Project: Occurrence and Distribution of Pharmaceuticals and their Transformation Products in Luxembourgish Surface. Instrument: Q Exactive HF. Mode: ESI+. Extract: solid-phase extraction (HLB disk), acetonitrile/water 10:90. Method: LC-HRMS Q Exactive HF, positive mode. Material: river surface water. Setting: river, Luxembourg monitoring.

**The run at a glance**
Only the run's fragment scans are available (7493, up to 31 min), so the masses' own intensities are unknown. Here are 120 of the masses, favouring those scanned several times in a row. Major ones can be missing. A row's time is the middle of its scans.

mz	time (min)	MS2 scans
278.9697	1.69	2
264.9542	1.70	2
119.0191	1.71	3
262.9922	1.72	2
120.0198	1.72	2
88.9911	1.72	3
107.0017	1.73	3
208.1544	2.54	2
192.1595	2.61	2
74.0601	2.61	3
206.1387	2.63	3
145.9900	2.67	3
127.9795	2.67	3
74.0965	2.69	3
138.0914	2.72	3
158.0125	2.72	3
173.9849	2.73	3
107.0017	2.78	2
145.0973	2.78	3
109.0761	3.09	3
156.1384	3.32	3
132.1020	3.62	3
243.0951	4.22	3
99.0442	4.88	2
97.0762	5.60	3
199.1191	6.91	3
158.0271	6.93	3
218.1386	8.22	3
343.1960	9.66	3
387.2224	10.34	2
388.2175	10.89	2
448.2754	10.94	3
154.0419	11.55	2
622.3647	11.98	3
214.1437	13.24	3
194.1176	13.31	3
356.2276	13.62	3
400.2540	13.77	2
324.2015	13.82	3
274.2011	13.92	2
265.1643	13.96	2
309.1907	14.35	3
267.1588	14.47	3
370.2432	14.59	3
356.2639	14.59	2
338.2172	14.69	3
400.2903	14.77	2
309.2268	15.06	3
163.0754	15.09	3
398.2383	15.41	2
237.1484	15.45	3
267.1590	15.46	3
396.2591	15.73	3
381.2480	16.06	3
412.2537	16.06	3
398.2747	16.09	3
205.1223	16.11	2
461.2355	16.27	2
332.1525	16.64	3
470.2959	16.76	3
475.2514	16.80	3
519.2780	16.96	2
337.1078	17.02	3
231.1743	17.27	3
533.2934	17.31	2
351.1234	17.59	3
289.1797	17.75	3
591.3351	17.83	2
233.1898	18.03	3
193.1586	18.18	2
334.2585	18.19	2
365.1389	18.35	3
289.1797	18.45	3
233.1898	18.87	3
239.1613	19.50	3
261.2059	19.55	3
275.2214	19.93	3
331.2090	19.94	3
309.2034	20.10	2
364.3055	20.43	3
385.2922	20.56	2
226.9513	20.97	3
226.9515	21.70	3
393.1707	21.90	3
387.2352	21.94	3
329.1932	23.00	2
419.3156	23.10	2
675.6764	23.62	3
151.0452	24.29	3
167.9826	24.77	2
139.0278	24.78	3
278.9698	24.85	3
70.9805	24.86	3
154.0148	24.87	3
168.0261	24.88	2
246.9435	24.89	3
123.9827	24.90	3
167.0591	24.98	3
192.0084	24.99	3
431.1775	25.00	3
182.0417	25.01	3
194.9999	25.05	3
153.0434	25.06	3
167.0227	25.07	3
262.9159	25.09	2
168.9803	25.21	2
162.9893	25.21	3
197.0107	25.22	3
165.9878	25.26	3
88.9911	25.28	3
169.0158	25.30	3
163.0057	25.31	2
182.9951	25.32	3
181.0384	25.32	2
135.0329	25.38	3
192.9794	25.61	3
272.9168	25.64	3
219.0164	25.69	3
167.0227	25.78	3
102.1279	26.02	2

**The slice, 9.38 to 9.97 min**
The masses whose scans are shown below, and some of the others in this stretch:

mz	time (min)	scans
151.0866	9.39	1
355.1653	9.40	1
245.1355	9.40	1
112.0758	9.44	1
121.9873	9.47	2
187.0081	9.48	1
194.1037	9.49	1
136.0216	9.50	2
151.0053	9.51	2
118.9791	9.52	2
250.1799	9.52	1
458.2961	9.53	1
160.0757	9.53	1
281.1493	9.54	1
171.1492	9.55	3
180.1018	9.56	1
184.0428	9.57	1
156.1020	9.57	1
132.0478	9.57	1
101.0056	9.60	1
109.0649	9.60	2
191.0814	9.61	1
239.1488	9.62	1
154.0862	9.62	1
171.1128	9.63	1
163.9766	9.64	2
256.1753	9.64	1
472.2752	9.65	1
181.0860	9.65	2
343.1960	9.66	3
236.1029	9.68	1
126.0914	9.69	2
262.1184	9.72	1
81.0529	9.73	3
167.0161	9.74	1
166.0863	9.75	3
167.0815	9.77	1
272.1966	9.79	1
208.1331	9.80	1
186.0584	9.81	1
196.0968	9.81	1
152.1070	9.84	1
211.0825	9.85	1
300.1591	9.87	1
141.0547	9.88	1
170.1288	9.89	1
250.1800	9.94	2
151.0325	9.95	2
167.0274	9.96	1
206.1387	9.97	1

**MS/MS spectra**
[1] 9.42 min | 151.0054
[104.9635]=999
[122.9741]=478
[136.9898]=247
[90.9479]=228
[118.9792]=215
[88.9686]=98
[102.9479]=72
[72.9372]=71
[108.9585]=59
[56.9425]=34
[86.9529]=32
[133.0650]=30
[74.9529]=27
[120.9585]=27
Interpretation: Reads as inorganic or metal-containing ion. (p = 0.80)

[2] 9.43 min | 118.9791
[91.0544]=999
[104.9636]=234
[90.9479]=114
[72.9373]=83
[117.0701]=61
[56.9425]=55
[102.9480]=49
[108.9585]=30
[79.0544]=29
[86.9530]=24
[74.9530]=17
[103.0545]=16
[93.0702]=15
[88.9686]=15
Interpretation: Mass differences fit C2H4 to 90.9479.

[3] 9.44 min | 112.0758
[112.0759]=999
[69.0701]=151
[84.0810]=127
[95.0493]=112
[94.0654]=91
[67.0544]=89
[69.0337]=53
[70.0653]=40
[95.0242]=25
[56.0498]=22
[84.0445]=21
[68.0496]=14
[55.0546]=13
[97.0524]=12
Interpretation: Composition C6H10NO+; not identified further. (p = 1.00).
Peak formulas, by exact mass: 112.0759 = C6H10NO+ precursor; 95.0493 = C6H7O+ (loss of NH3); 94.0654 = C6H8N+ (loss of H2O); 84.0810 = C5H10N+ (loss of CO); 84.0445 = C4H6NO+ (loss of C2H4); 70.0653 = C4H8N+ (loss of C2H2O); 69.0701 = C5H9+ (loss of HNCO); 69.0337 = C4H5O+ (loss of C2H5N); 68.0496 = C4H6N+ (loss of C2H4O); 67.0544 = C5H7+ (loss of CH3NO); 56.0498 = C3H6N+ (loss of C3H4O); 55.0546 = C4H7+ (loss of C2H3NO)

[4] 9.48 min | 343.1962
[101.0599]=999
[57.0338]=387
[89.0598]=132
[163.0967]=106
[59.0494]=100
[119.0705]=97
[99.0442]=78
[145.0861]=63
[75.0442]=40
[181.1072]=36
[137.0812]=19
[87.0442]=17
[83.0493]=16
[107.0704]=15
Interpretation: Likely formula C14H30O9 ([M+H]+, ion C14H31O9+). (p = 0.95).
Peak formulas, by exact mass: 163.0967 = C7H15O4+; 145.0861 = C7H13O3+; 119.0705 = C5H11O3+; 101.0599 = C5H9O2+; 99.0442 = C5H7O2+; 89.0598 = C4H9O2+; 75.0442 = C3H7O2+; 59.0494 = C3H7O+; 57.0338 = C3H5O+

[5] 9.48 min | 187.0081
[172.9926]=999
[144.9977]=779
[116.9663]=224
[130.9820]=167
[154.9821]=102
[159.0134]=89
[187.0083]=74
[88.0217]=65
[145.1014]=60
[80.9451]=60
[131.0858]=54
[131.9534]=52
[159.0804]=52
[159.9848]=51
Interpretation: Mass differences fit CH4O to 154.9821, C2H2O to 144.9977.

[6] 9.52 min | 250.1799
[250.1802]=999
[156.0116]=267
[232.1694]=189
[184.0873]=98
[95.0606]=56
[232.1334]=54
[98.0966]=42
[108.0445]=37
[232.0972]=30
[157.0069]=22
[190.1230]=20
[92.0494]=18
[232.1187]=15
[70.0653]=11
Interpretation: Ion formula probably C15H24NO2+.

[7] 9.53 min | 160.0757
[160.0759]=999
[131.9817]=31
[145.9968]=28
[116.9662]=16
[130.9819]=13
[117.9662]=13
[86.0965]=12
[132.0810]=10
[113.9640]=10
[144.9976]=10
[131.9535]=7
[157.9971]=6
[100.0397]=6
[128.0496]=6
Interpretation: Ion formula probably C10H10NO+. The call may need more than this one scan.

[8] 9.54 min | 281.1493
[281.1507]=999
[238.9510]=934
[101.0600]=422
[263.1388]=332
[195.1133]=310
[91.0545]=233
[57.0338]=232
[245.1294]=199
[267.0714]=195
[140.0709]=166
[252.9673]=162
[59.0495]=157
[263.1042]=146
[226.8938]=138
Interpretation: Mass differences fit H2O to 263.1388, 2 H2O to 245.1294. Small ions: 140.0709 C7H10NO2+, 101.0600 C5H9O2+, 91.0545 C7H7+, 59.0495 C3H7O+, 57.0338 C3H5O+. Often a marker: 91.0545 (benzyl or tropylium); isomers are possible.

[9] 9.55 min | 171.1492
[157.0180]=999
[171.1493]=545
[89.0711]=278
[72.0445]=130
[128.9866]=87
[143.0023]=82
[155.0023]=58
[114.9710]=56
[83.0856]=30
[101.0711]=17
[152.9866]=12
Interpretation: Ion formula probably C9H19N2O+. Much of the strong signal is not assigned to this ion.

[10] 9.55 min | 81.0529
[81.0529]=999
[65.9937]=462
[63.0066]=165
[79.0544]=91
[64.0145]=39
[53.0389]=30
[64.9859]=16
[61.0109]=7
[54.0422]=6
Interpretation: Ion formula probably C5H6N+. The selected precursor is its M+1 isotope peak.

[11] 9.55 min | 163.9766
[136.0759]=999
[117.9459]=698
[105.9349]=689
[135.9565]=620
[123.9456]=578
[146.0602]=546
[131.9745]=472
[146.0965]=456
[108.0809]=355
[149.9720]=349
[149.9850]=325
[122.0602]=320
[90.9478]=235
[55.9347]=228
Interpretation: Reads as inorganic or metal-containing ion. (p = 0.80)

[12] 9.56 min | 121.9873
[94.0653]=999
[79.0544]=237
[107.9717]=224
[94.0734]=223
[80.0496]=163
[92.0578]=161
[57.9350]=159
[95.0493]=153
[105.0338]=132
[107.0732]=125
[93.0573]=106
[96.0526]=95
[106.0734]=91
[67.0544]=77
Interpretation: Not annotated.

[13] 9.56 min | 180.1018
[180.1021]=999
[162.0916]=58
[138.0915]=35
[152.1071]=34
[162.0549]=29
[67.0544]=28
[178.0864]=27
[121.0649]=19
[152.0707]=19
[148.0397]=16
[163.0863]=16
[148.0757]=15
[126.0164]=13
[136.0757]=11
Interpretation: Composition C10H14NO2+; not identified further. (p = 0.96).
Peak formulas, by exact mass: 180.1021 = C10H14NO2+ precursor; 162.0916 = C10H12NO+ (loss of H2O); 152.1071 = C9H14NO+ (loss of CO); 152.0707 = C8H10NO2+ (loss of C2H4); 148.0757 = C9H10NO+ (loss of CH4O); 138.0915 = C8H12NO+ (loss of C2H2O); 136.0757 = C8H10NO+ (loss of C2H4O); 121.0649 = C8H9O+ (loss of C2H5NO); 67.0544 = C5H7+

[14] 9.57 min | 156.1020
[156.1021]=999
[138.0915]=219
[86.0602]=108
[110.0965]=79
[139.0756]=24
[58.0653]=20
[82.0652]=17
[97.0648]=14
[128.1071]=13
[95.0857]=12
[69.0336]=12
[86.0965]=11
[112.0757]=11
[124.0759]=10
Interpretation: Likely formula C8H13NO2 ([M+H]+, ion C8H14NO2+). (p = 0.79).
Peak formulas, by exact mass: 156.1021 = C8H14NO2+ precursor; 139.0756 = C8H11O2+ (loss of NH3); 138.0915 = C8H12NO+ (loss of H2O); 128.1071 = C7H14NO+ (loss of CO); 124.0759 = C7H10NO+ (loss of CH4O); 112.0757 = C6H10NO+ (loss of C2H4O); 110.0965 = C7H12N+ (loss of CH2O2); 97.0648 = C6H9O+ (loss of C2H5NO); 95.0857 = C7H11+ (loss of CH3NO2); 86.0965 = C5H12N+ (loss of C3H2O2); 86.0602 = C4H8NO+ (loss of C4H6O); 82.0652 = C5H8N+ (loss of C3H6O2); 69.0336 = C4H5O+ (loss of C4H9NO); 58.0653 = C3H8N+ (loss of C5H6O2)

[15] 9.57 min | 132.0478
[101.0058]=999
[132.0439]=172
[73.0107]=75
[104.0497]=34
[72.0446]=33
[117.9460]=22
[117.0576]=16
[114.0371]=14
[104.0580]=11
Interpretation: Composition C5H10NOS+; not identified further. (p = 1.00).
Peak formulas, by exact mass: 101.0058 = C4H5OS+ (loss of CH5N); 73.0107 = C3H5S+ (loss of C2H5NO)

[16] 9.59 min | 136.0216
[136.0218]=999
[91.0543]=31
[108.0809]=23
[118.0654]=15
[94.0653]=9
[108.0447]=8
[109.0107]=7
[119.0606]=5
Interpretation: Ion formula probably C7H6NS+.

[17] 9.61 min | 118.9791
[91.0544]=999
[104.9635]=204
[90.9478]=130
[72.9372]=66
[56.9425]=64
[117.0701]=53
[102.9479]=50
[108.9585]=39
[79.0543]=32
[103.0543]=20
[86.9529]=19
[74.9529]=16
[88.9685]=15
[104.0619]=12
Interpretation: Mass differences fit C2H4 to 90.9478.

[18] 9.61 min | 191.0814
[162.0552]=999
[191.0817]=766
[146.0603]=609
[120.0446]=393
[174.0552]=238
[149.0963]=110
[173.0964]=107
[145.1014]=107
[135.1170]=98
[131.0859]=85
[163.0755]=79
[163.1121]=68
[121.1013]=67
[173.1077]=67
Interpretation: Composition C10H11N2O2+; not identified further. (p = 0.97).
Peak formulas, by exact mass: 191.0817 = C10H11N2O2+ precursor; 174.0552 = C10H8NO2+ (loss of NH3); 162.0552 = C9H8NO2+ (loss of CH3N); 146.0603 = C9H8NO+ (loss of CH3NO); 120.0446 = C7H6NO+ (loss of C3H5NO)

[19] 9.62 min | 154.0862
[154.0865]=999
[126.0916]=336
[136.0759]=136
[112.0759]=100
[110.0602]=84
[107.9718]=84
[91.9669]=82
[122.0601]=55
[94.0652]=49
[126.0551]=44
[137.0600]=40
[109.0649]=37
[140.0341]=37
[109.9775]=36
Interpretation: Composition C8H12NO2+; not identified further. (p = 1.00).
Peak formulas, by exact mass: 154.0865 = C8H12NO2+ precursor; 137.0600 = C8H9O2+ (loss of NH3); 136.0759 = C8H10NO+ (loss of H2O); 126.0916 = C7H12NO+ (loss of CO); 126.0551 = C6H8NO2+ (loss of C2H4); 122.0601 = C7H8NO+ (loss of CH4O); 112.0759 = C6H10NO+ (loss of C2H2O); 110.0602 = C6H8NO+ (loss of C2H4O); 109.0649 = C7H9O+ (loss of CH3NO); 94.0652 = C6H8N+ (loss of C2H4O2)

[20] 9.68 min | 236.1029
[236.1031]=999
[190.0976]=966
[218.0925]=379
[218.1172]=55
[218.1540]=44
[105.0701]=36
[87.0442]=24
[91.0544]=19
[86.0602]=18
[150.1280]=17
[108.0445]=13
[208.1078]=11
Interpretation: Best formula C11H13N3O3 as [M+H]+; not identified further.
Peak formulas, by exact mass: 236.1031 = C11H14N3O3+ precursor; 218.0925 = C11H12N3O2+ (loss of H2O); 190.0976 = C10H12N3O+ (loss of CH2O2)

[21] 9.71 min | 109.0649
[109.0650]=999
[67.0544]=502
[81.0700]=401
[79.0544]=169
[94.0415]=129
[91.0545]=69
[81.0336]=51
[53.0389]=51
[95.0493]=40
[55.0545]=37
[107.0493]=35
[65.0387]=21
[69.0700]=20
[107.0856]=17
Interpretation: Composition C7H9O+; not identified further. (p = 1.00).
Peak formulas, by exact mass: 109.0650 = C7H9O+ precursor; 95.0493 = C6H7O+ (loss of CH2); 94.0415 = C6H6O+•; 91.0545 = C7H7+ (loss of H2O); 81.0700 = C6H9+ (loss of CO); 81.0336 = C5H5O+ (loss of C2H4); 79.0544 = C6H7+ (loss of CH2O); 67.0544 = C5H7+ (loss of C2H2O); 65.0387 = C5H5+ (loss of C2H4O); 55.0545 = C4H7+ (loss of C3H2O); 53.0389 = C4H5+ (loss of C3H4O)

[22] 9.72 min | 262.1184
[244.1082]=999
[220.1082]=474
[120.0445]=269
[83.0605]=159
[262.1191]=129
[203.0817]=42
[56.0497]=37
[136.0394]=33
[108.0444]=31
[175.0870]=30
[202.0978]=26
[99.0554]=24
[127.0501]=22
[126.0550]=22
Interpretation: Likely formula C13H15N3O3 ([M+H]+, ion C13H16N3O3+). (p = 0.99). Likely class: Azoles.
Peak formulas, by exact mass: 262.1191 = C13H16N3O3+ precursor; 244.1082 = C13H14N3O2+ (loss of H2O); 220.1082 = C11H14N3O2+ (loss of C2H2O); 203.0817 = C11H11N2O2+ (loss of C2H5NO); 120.0445 = C7H6NO+; 83.0605 = C4H7N2+
Candidates for C13H15N3O3 [M+H]+, with the chance of each: CC(=O)Nc1c(C)n(C)n(-c2cccc(O)c2)c1=O (in silico) 12%; CC(=O)Nc1c(C)n(C)n(-c2ccccc2O)c1=O (in silico) 5%; none of these 83%

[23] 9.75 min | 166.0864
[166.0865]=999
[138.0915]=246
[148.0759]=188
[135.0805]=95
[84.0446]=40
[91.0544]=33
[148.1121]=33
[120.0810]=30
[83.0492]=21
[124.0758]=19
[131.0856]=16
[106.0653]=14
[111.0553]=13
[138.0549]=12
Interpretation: Composition C9H12NO2+; not identified further. (p = 0.99).
Peak formulas, by exact mass: 166.0865 = C9H12NO2+ precursor; 148.0759 = C9H10NO+ (loss of H2O); 138.0915 = C8H12NO+ (loss of CO); 138.0549 = C7H8NO2+ (loss of C2H4); 124.0758 = C7H10NO+ (loss of C2H2O); 120.0810 = C8H10N+ (loss of CH2O2); 106.0653 = C7H8N+ (loss of C2H4O2); 91.0544 = C7H7+ (loss of C2H5NO2); 84.0446 = C4H6NO+ (loss of C5H6O); 83.0492 = C5H7O+ (loss of C4H5NO)

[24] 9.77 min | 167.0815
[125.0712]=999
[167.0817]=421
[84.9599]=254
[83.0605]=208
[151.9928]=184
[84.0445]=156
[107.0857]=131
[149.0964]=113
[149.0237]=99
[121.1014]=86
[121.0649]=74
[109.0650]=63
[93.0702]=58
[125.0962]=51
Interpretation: Composition C8H11N2O2+; not identified further. (p = 1.00).
Peak formulas, by exact mass: 167.0817 = C8H11N2O2+ precursor; 125.0712 = C6H9N2O+ (loss of C2H2O); 109.0650 = C7H9O+ (loss of CH2N2O); 93.0702 = C7H9+ (loss of CH2N2O2); 84.0445 = C4H6NO+ (loss of C4H5NO); 83.0605 = C4H7N2+ (loss of C4H4O2)
Candidates for C8H10N2O2 [M+H]+, with the chance of each: N-(5-acetyl-1H-pyrrol-3-yl)acetamide, CC(=O)Nc1c[nH]c(C(C)=O)c1 8%; 1-(4-acetylpyrazin-1-yl)ethanone, CC(=O)N1C=CN(C(C)=O)C=C1 7%; none of these 85%

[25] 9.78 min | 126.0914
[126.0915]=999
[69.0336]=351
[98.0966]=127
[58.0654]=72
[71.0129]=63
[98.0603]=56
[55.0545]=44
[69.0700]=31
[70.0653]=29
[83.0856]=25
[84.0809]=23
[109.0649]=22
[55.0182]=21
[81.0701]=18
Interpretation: Composition C7H12NO+; not identified further. (p = 0.99).
Peak formulas, by exact mass: 126.0915 = C7H12NO+ precursor; 109.0649 = C7H9O+ (loss of NH3); 98.0966 = C6H12N+ (loss of CO); 98.0603 = C5H8NO+ (loss of C2H4); 84.0809 = C5H10N+ (loss of C2H2O); 83.0856 = C6H11+ (loss of HNCO); 81.0701 = C6H9+ (loss of CH3NO); 70.0653 = C4H8N+ (loss of C3H4O); 69.0700 = C5H9+ (loss of C2H3NO); 69.0336 = C4H5O+ (loss of C3H7N); 58.0654 = C3H8N+ (loss of C4H4O); 55.0545 = C4H7+ (loss of C3H5NO); 55.0182 = C3H3O+ (loss of C4H9N)

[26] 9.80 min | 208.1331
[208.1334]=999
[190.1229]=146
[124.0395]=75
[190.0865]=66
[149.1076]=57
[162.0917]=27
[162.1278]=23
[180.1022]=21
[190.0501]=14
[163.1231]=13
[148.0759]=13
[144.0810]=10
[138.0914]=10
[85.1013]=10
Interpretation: Composition C12H18NO2+; not identified further. (p = 1.00).
Peak formulas, by exact mass: 208.1334 = C12H18NO2+ precursor; 190.1229 = C12H16NO+ (loss of H2O); 180.1022 = C10H14NO2+ (loss of C2H4); 162.1278 = C11H16N+ (loss of CH2O2); 162.0917 = C10H12NO+ (loss of C2H6O); 148.0759 = C9H10NO+ (loss of C3H8O); 144.0810 = C10H10N+; 138.0914 = C8H12NO+ (loss of C4H6O); 124.0395 = C6H6NO2+ (loss of C6H12); 85.1013 = C6H13+

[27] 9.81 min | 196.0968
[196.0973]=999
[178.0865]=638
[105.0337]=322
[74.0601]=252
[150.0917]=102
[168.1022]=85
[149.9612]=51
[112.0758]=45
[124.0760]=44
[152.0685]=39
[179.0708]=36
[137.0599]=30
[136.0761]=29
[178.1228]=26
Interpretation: Likely formula C10H13NO3 ([M+H]+, ion C10H14NO3+). (p = 0.84).
Peak formulas, by exact mass: 196.0973 = C10H14NO3+ precursor; 179.0708 = C10H11O3+ (loss of NH3); 178.0865 = C10H12NO2+ (loss of H2O); 168.1022 = C9H14NO2+ (loss of CO); 150.0917 = C9H12NO+ (loss of CH2O2); 137.0599 = C8H9O2+ (loss of C2H5NO); 136.0761 = C8H10NO+ (loss of C2H4O2); 124.0760 = C7H10NO+ (loss of C3H4O2); 112.0758 = C6H10NO+ (loss of C4H4O2); 105.0337 = C7H5O+ (loss of C3H9NO2); 74.0601 = C3H8NO+
Candidates for C10H13NO3 [M+H]+, with the chance of each: CC(NC(=O)c1ccccc1)C(O)O (in silico) 13%; N-(1,3-dihydroxypropan-2-yl)benzamide, O=C(NC(CO)CO)c1ccccc1 12%; none of these 75%

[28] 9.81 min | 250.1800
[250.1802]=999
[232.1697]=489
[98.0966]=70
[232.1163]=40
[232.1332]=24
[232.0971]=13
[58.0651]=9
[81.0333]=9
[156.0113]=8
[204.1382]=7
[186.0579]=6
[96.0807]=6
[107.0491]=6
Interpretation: Likely formula C15H23NO2 ([M+H]+, ion C15H24NO2+). (p = 0.96).
Peak formulas, by exact mass: 250.1802 = C15H24NO2+ precursor; 232.1697 = C15H22NO+ (loss of H2O); 98.0966 = C6H12N+

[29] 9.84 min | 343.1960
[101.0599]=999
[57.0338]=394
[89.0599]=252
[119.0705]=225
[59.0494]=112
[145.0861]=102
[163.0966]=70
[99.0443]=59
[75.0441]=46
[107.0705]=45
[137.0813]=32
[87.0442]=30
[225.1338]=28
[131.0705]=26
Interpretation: Likely formula C14H30O9 ([M+H]+, ion C14H31O9+). (p = 0.97).
Peak formulas, by exact mass: 163.0966 = C7H15O4+; 145.0861 = C7H13O3+; 119.0705 = C5H11O3+; 107.0705 = C4H11O3+; 101.0599 = C5H9O2+; 99.0443 = C5H7O2+; 89.0599 = C4H9O2+; 75.0441 = C3H7O2+; 59.0494 = C3H7O+; 57.0338 = C3H5O+

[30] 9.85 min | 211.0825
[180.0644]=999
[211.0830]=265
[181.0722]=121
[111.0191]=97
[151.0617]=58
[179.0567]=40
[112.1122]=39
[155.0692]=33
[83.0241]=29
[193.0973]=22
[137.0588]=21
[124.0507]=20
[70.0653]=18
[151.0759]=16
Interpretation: Likely formula C8H10N4O3 ([M+H]+, ion C8H11N4O3+). (p = 0.87). Likely class: Imidazopyrimidines.
Peak formulas, by exact mass: 211.0830 = C8H11N4O3+ precursor; 181.0722 = C7H9N4O2+ (loss of CH2O); 180.0644 = C7H8N4O2+•; 179.0567 = C7H7N4O2+ (loss of CH4O); 151.0617 = C6H7N4O+ (loss of C2H4O2); 111.0191 = C4H3N2O2+
Candidates for C8H10N4O3 [M+H]+, with the chance of each: COn1c(=O)c2c(ncn2C)n(C)c1=O (in silico) 15%; 1-methoxy-3,8-dimethyl-7H-purine-2,6-dione, COn1c(=O)c2[nH]c(C)nc2n(C)c1=O 7%; 6-methoxy-1,4-dimethylpyrazolo[4,5-d]pyrimidine-5,7-dione, COn1c(=O)c2c(cnn2C)n(C)c1=O 5%; none of these 73%

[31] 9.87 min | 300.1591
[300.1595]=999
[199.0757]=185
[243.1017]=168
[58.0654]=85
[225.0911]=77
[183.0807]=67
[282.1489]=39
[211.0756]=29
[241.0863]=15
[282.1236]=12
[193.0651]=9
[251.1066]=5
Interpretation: Likely formula C18H21NO3 ([M+H]+, ion C18H22NO3+). (p = 1.00). Likely class: Morphinans.
Peak formulas, by exact mass: 300.1595 = C18H22NO3+ precursor; 282.1489 = C18H20NO2+ (loss of H2O); 243.1017 = C15H15O3+ (loss of C3H7N); 241.0863 = C15H13O3+ (loss of C3H9N); 225.0911 = C15H13O2+ (loss of C3H9NO); 211.0756 = C14H11O2+ (loss of C4H11NO); 199.0757 = C13H11O2+; 183.0807 = C13H11O+; 58.0654 = C3H8N+
Candidates for C18H21NO3 [M+H]+, with the chance of each: Codeine, COc1ccc2c3c1OC1C(O)C=CC4C(C2)N(C)CCC341 27%; COC1=CCC2C3Cc4ccc(O)c5c4C2(CCN3C)C1O5 13%; COc1ccc2c3c1OC1C(O)C=CC4C(C)N(C)C2CC341 12%; COc1cc2c(c3c1O3)CC1C3C=CC(O)CC23CCN1C 9%; Pseudocodeine, COc1ccc2c3c1OC1C=CC(O)C4C(C2)N(C)CCC314 8%; none of these 31%

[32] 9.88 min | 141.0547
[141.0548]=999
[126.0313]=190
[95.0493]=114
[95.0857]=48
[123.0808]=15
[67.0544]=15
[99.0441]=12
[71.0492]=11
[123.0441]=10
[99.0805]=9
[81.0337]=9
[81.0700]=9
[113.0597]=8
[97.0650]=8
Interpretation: Likely formula C7H8O3 ([M+H]+, ion C7H9O3+). (p = 0.92).
Peak formulas, by exact mass: 141.0548 = C7H9O3+ precursor; 126.0313 = C6H6O3+•; 123.0441 = C7H7O2+ (loss of H2O); 113.0597 = C6H9O2+ (loss of CO); 99.0441 = C5H7O2+ (loss of C2H2O); 97.0650 = C6H9O+ (loss of CO2); 95.0493 = C6H7O+ (loss of CH2O2); 81.0337 = C5H5O+ (loss of C2H4O2); 71.0492 = C4H7O+ (loss of C3H2O2); 67.0544 = C5H7+ (loss of C2H2O3)
Candidates for C7H8O3 [M+H]+, with the chance of each: Ethyl maltol, CCc1occc(=O)c1O 7%; 2-Methoxyhydroquinone, COc1cc(O)ccc1O 4%; 2-methoxyresorcinol, COc1c(O)cccc1O 4%; 4-methoxybenzene-1,3-diol, COc1ccc(O)cc1O 3%; none of these 82%

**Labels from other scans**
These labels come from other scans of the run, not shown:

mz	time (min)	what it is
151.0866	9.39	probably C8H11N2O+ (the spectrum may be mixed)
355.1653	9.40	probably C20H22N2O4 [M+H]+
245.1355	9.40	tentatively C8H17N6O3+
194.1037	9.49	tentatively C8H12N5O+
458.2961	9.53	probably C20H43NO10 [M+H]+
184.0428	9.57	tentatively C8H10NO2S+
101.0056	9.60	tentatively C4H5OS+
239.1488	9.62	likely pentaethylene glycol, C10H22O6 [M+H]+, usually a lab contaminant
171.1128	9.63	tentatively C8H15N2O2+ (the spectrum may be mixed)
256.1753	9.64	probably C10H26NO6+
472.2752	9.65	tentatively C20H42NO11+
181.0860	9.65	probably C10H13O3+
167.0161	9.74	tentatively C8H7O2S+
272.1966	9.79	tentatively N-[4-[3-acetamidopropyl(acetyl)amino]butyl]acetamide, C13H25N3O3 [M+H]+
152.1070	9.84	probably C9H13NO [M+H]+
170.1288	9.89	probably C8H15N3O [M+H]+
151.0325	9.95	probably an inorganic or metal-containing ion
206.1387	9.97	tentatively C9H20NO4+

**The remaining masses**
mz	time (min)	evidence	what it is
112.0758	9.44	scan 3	C6H10NO+
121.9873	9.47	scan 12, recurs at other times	not assigned (perhaps background, or a peak's tail)
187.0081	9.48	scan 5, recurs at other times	not assigned (perhaps background, or a peak's tail)
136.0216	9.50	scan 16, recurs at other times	tentatively C7H6NS+ (perhaps background, or a peak's tail)
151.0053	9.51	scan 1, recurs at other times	probably an inorganic or metal-containing ion (perhaps background, or a peak's tail)
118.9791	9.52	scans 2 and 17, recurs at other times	not assigned (perhaps background, or a peak's tail)
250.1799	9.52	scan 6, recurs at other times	tentatively C15H24NO2+ (perhaps background, or a peak's tail)
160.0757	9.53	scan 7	tentatively C10H10NO+
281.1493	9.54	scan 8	not assigned
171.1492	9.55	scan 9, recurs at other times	tentatively C9H19N2O+ (the spectrum may be mixed) (perhaps background, or a peak's tail)
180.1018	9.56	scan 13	C10H14NO2+
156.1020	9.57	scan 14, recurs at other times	probably C8H13NO2 [M+H]+ (perhaps background, or a peak's tail)
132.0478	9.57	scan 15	C5H10NOS+
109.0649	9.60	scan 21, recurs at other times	C7H9O+ (perhaps background, or a peak's tail)
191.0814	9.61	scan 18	C10H11N2O2+
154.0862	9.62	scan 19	C8H12NO2+
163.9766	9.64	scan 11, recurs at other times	probably an inorganic or metal-containing ion (perhaps background, or a peak's tail)
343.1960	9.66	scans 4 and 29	probably C14H30O9 [M+H]+
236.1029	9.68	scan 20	probably C11H13N3O3 [M+H]+
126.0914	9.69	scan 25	C7H12NO+
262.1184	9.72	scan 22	probably C13H15N3O3 [M+H]+
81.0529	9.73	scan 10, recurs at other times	perhaps an isotope peak of C5H6N+ (perhaps background, or a peak's tail)
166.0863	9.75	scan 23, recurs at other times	C9H12NO2+ (perhaps background, or a peak's tail)
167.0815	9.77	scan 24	C8H11N2O2+
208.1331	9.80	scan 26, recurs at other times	C12H18NO2+ (perhaps background, or a peak's tail)
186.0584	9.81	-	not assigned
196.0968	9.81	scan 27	probably C10H13NO3 [M+H]+
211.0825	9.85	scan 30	probably C8H10N4O3 [M+H]+
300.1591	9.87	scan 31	probably C18H21NO3 [M+H]+
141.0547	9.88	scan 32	probably C7H8O3 [M+H]+
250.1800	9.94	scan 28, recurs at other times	probably C15H23NO2 [M+H]+ (perhaps background, or a peak's tail)
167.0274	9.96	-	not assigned